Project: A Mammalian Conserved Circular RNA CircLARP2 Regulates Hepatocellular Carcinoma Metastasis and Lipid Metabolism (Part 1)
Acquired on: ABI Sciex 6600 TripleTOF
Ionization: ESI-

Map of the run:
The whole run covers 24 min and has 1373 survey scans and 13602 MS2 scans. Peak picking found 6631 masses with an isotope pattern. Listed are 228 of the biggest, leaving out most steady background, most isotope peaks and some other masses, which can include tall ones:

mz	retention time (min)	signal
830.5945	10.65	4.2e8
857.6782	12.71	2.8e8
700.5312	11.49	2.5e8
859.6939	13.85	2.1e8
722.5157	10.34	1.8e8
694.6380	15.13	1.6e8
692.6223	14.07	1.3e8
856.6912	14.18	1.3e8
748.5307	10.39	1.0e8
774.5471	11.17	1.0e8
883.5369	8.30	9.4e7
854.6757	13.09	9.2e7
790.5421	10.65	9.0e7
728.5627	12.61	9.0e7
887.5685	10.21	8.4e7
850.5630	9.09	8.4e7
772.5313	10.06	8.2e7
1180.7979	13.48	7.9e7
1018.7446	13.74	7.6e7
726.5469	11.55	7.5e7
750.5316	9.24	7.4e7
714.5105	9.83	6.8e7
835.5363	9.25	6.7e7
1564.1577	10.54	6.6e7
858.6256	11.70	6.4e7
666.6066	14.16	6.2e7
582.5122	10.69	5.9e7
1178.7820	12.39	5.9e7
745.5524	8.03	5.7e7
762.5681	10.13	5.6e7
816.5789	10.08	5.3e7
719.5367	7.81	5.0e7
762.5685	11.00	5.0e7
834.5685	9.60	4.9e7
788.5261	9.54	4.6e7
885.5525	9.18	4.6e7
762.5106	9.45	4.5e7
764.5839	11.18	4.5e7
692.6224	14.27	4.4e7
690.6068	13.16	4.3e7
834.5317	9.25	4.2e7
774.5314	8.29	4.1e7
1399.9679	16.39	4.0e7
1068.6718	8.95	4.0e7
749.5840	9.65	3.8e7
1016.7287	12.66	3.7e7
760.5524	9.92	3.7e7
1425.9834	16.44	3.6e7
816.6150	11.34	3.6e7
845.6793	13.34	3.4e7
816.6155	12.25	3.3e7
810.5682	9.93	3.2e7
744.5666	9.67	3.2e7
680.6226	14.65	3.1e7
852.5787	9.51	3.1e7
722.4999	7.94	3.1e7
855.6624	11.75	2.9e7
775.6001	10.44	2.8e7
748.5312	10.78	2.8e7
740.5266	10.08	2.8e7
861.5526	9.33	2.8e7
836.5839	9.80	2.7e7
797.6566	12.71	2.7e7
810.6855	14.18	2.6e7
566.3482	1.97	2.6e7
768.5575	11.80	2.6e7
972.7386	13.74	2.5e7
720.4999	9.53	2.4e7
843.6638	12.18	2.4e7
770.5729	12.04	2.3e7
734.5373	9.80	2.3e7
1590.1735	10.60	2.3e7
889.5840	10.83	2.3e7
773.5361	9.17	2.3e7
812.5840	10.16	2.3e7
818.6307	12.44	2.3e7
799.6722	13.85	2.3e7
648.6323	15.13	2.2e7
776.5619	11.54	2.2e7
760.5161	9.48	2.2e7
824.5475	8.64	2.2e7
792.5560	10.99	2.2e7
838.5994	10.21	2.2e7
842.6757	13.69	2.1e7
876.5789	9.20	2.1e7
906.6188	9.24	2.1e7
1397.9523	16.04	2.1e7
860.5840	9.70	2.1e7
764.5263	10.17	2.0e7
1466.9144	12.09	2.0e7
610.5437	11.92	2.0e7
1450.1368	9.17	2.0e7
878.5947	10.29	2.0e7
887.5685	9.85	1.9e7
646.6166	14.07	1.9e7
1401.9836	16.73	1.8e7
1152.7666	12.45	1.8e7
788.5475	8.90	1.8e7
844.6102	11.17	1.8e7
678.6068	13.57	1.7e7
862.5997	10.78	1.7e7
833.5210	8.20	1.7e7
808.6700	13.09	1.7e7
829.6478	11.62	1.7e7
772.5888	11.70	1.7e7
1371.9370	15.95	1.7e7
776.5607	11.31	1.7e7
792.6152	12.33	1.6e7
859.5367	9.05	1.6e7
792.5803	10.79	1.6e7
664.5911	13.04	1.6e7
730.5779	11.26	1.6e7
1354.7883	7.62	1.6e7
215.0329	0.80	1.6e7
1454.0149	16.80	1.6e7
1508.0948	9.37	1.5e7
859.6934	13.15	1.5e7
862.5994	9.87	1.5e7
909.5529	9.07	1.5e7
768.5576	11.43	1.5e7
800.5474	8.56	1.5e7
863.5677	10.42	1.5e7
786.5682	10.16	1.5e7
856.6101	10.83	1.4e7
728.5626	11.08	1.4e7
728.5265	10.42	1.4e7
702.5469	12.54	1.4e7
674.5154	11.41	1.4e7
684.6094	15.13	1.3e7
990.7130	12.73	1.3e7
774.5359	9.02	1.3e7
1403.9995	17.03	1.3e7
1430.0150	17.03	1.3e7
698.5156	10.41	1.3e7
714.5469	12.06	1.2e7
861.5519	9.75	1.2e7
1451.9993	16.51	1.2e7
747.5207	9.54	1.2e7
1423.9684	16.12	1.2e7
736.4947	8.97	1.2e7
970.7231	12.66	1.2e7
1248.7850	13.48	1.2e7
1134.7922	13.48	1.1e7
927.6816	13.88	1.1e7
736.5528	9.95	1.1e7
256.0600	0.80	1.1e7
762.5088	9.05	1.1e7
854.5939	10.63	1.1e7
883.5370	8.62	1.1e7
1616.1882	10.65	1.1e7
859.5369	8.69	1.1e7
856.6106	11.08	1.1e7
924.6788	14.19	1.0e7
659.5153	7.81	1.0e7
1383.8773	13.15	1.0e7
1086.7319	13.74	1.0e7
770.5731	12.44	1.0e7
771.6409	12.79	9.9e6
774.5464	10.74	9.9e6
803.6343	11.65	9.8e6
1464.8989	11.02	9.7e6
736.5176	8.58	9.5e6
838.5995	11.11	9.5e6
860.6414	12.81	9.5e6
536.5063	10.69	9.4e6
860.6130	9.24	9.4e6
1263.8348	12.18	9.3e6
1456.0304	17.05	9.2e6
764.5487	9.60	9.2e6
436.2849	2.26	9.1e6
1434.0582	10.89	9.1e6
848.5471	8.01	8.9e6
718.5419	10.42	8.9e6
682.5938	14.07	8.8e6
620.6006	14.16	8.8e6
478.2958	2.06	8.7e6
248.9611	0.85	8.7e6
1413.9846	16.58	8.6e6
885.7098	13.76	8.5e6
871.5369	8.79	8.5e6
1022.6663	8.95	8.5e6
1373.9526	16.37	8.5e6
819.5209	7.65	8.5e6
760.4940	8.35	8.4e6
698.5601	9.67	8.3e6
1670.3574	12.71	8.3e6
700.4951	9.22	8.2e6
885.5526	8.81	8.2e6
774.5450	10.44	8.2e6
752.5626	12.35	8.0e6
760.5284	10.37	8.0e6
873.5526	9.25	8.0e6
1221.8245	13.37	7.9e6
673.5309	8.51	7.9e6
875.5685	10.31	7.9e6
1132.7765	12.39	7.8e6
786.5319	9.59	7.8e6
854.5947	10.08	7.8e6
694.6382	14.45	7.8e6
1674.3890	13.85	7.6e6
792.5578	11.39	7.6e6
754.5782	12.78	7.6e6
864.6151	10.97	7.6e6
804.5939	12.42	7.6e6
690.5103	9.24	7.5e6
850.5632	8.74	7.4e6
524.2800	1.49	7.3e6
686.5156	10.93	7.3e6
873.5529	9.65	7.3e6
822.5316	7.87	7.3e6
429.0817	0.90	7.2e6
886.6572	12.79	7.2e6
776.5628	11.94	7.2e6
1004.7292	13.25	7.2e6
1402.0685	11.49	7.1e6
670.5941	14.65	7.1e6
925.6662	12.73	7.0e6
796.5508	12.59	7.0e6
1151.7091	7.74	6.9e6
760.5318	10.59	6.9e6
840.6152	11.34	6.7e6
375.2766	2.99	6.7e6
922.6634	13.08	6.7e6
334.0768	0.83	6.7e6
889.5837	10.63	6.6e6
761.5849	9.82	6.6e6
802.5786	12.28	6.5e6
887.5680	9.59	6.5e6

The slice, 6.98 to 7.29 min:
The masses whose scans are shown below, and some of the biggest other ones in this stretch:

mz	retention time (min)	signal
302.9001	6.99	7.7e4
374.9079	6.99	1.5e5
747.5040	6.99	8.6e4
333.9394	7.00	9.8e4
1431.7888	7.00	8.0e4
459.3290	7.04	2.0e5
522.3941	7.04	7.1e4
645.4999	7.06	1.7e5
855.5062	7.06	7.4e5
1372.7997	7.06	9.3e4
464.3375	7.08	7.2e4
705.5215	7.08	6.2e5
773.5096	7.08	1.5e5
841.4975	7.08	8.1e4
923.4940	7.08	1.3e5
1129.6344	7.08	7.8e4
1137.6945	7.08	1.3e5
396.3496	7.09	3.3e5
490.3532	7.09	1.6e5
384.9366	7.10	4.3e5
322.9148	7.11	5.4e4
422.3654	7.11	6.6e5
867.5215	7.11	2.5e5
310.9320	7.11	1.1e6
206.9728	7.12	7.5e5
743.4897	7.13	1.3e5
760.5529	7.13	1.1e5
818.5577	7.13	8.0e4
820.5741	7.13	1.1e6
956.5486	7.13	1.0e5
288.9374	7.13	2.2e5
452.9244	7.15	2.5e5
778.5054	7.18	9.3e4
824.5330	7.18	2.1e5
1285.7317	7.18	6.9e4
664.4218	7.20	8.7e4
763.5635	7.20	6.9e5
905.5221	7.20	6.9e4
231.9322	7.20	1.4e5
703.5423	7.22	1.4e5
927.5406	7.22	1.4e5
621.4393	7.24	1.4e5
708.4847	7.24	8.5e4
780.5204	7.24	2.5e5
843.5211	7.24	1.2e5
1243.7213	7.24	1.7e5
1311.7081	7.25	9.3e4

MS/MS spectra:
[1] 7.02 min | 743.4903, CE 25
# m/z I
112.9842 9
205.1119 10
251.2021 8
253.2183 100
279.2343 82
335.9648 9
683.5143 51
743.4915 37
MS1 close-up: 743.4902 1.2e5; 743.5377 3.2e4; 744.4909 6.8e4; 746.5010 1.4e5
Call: Ion formula probably C40H72O10P-.
Peak formulas, by exact mass: m/z 743.4915 C40H72O10P- (precursor); m/z 279.2343 C18H31O2-; m/z 253.2183 C16H29O2-; m/z 251.2021 C16H27O2-

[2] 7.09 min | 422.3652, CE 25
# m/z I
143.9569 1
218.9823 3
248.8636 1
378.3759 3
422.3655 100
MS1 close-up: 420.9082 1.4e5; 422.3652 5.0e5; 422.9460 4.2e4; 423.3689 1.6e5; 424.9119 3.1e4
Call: Ion formula probably C26H48NO3-.

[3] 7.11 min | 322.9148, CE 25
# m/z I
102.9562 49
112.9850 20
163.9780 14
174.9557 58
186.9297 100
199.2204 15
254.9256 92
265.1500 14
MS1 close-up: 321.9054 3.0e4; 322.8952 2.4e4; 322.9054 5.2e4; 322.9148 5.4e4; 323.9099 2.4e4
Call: Likely inorganic or metal-containing ion. The spectrum may be mixed.

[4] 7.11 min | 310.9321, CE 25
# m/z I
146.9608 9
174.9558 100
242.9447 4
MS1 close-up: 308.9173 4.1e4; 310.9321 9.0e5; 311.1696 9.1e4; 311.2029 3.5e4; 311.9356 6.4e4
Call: Likely inorganic or metal-containing ion.

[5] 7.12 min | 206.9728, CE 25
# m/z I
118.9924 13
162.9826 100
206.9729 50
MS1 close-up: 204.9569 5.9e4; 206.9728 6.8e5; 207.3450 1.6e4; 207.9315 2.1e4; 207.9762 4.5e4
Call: Likely inorganic or metal-containing ion. This scan alone may not settle the call.

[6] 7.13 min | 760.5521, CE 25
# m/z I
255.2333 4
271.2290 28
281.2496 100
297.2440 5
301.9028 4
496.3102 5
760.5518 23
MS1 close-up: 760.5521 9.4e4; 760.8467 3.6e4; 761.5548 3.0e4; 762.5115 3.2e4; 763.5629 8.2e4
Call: A weak lead: PE 36:1;O, C41H80NO9P, [M-H]-.
Peak formulas, by exact mass: m/z 760.5518 C41H79NO9P- (precursor); m/z 297.2440 C18H33O3-; m/z 281.2496 C18H33O2-; m/z 271.2290 C16H31O3-

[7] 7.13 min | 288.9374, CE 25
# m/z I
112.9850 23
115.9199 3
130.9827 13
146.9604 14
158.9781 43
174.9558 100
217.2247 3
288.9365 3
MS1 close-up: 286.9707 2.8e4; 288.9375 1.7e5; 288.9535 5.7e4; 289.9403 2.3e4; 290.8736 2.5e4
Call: Likely inorganic or metal-containing ion.

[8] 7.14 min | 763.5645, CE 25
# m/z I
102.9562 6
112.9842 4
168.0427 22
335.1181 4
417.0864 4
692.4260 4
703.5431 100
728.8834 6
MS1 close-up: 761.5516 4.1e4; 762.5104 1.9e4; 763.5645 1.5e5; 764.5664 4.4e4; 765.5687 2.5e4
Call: Likely formula C39H79N2O7P ([M+HCOO]-, ion C40H80N2O9P-).
Peak formulas, by exact mass: m/z 703.5431 C38H76N2O7P- (loss of C2H4O2); m/z 335.1181 C16H20N2O4P-; m/z 168.0427 C4H11NO4P-

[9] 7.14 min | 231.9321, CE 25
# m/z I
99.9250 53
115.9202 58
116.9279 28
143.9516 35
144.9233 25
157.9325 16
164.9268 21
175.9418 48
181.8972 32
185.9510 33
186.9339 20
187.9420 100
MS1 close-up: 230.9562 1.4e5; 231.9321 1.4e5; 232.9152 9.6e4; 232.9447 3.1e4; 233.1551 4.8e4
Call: Likely inorganic or metal-containing ion.

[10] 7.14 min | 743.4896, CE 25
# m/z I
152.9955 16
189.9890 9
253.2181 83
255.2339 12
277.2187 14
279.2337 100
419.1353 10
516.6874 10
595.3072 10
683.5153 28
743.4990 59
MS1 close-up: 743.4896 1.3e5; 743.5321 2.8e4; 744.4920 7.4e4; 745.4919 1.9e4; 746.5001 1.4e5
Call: Fragments are those of a phosphatidylglycerol (or its isomer BMP). Mass fits PG 16:1_18:2, C40H73O10P, as [M-H]-. Double-bond positions are not determined.
Peak formulas, by exact mass: m/z 279.2337 C18H31O2-; m/z 277.2187 C18H29O2-; m/z 255.2339 C16H31O2-; m/z 253.2181 C16H29O2-; m/z 152.9955 C3H6O5P-

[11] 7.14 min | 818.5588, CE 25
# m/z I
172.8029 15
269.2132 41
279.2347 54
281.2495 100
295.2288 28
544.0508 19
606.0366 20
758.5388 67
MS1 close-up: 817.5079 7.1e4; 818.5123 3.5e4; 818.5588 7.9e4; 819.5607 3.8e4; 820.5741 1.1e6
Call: [M+HCOO]- of PC 34:2;O, C42H80NO9P.
Peak formulas, by exact mass: m/z 295.2288 C18H31O3-; m/z 281.2495 C18H33O2-; m/z 279.2347 C18H31O2-; m/z 269.2132 C16H29O3-

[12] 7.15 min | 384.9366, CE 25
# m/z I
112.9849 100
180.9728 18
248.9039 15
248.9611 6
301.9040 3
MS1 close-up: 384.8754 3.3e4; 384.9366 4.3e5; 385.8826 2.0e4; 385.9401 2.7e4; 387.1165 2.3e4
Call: Likely inorganic or metal-containing ion.

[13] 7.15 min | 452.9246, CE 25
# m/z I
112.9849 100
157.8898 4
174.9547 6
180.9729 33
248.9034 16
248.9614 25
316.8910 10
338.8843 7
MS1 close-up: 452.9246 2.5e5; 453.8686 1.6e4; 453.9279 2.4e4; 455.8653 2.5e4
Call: Likely inorganic or metal-containing ion.

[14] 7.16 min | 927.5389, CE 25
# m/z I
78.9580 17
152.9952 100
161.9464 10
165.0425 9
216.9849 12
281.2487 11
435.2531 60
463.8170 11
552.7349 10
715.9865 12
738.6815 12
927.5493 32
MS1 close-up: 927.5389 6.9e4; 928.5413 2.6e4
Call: Ion formula probably C45H85O15P2-.

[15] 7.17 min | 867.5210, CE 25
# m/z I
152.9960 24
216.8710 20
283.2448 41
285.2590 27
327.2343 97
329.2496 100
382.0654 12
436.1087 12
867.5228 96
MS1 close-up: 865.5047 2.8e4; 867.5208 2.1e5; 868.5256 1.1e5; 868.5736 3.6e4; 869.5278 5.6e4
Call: Level 3: PG 22:5_22:6 | C50H77O10P | [M-H]-. Double-bond positions are not determined.
Peak formulas, by exact mass: m/z 867.5228 C50H76O10P- (precursor); m/z 436.1087 C24H21O6P-•; m/z 329.2496 C22H33O2-; m/z 327.2343 C22H31O2-; m/z 285.2590 C21H33-; m/z 283.2448 C21H31-; m/z 152.9960 C3H6O5P-

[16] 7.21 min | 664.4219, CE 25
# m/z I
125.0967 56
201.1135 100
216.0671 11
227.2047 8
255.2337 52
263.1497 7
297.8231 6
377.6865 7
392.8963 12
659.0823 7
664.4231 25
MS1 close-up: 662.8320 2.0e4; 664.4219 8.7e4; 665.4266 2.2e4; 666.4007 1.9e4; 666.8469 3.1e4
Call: Likely formula C33H64NO10P ([M-H]-, ion C33H63NO10P-).
Peak formulas, by exact mass: m/z 664.4231 C33H63NO10P- (precursor); m/z 255.2337 C16H31O2-; m/z 216.0671 C12H10NO3-; m/z 201.1135 C10H17O4-; m/z 125.0967 C8H13O-

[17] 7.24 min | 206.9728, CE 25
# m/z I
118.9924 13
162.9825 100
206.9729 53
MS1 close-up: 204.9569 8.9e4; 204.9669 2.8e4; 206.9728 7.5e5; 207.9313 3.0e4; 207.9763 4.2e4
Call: Likely inorganic or metal-containing ion. This scan alone may not settle the call.

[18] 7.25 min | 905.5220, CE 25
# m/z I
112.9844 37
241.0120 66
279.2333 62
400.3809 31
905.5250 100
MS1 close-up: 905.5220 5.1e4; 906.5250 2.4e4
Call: Likely formula C49H79O13P ([M-H]-, ion C49H78O13P-).
Peak formulas, by exact mass: m/z 905.5250 C49H78O13P- (precursor); m/z 279.2333 C18H31O2-; m/z 241.0120 C6H10O8P-

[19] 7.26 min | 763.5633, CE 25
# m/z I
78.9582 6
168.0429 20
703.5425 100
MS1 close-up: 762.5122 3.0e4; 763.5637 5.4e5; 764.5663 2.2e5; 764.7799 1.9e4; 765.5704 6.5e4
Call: Likely formula C39H79N2O7P ([M+HCOO]-, ion C40H80N2O9P-).
Peak formulas, by exact mass: m/z 703.5425 C38H76N2O7P- (loss of C2H4O2); m/z 168.0429 C4H11NO4P-

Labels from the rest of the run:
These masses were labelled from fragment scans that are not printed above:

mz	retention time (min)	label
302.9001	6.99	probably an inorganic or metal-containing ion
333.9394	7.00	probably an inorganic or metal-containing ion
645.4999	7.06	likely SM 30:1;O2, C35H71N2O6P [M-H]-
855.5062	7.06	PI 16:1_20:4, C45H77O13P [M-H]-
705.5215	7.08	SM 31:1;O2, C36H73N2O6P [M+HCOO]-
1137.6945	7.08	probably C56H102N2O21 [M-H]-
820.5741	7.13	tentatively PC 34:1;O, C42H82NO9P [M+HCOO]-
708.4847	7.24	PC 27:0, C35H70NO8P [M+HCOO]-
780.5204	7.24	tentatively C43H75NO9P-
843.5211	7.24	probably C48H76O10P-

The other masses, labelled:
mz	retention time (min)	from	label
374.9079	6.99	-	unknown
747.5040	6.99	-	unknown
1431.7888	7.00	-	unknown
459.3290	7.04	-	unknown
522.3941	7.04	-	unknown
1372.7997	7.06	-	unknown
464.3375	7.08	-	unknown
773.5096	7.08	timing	probably [M+HCOO+HCOONa]- of the molecule that gives 705.5215 (SM 31:1;O2)
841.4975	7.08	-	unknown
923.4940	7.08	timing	probably [M-H+HCOONa]- of the molecule that gives 855.5062 (PI 16:1_20:4)
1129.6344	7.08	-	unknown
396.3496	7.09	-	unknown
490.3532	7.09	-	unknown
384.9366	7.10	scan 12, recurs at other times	probably an inorganic or metal-containing ion (perhaps background, or a peak's tail)
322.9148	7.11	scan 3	probably an inorganic or metal-containing ion
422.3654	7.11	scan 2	tentatively C26H48NO3-
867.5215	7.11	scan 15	PG 22:5_22:6 or its isomer BMP, C50H77O10P [M-H]-
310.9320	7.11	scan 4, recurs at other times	probably an inorganic or metal-containing ion (perhaps background, or a peak's tail)
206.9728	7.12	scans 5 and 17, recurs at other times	probably an inorganic or metal-containing ion (perhaps background, or a peak's tail)
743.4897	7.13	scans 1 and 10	PG 16:1_18:2 or its isomer BMP, C40H73O10P [M-H]-
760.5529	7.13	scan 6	tentatively PE 36:1;O, C41H80NO9P [M-H]-
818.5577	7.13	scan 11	PC 34:2;O, C42H80NO9P [M+HCOO]-
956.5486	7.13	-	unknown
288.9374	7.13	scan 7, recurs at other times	probably an inorganic or metal-containing ion (perhaps background, or a peak's tail)
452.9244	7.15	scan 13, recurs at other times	probably an inorganic or metal-containing ion (perhaps background, or a peak's tail)
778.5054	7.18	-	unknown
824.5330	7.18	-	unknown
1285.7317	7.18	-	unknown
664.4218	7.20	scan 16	probably C33H64NO10P [M-H]-
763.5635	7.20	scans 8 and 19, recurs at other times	probably C39H79N2O7P [M+HCOO]- (perhaps background, or a peak's tail)
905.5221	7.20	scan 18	probably C49H79O13P [M-H]-
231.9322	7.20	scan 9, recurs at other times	probably an inorganic or metal-containing ion (perhaps background, or a peak's tail)
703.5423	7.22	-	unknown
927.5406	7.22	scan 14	tentatively C45H85O15P2-
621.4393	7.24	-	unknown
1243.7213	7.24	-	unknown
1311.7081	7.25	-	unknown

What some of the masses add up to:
- At 7.06 min, 2 masses probably come from one molecule, PI 16:1_20:4 (C45H77O13P): 855.5062 [M-H]- and 923.4940 [M-H+HCOONa]-.
- At 7.08 min, 2 masses probably come from one molecule, SM 31:1;O2 (C36H73N2O6P): 705.5215 [M+HCOO]- and 773.5096 [M+HCOO+HCOONa]-.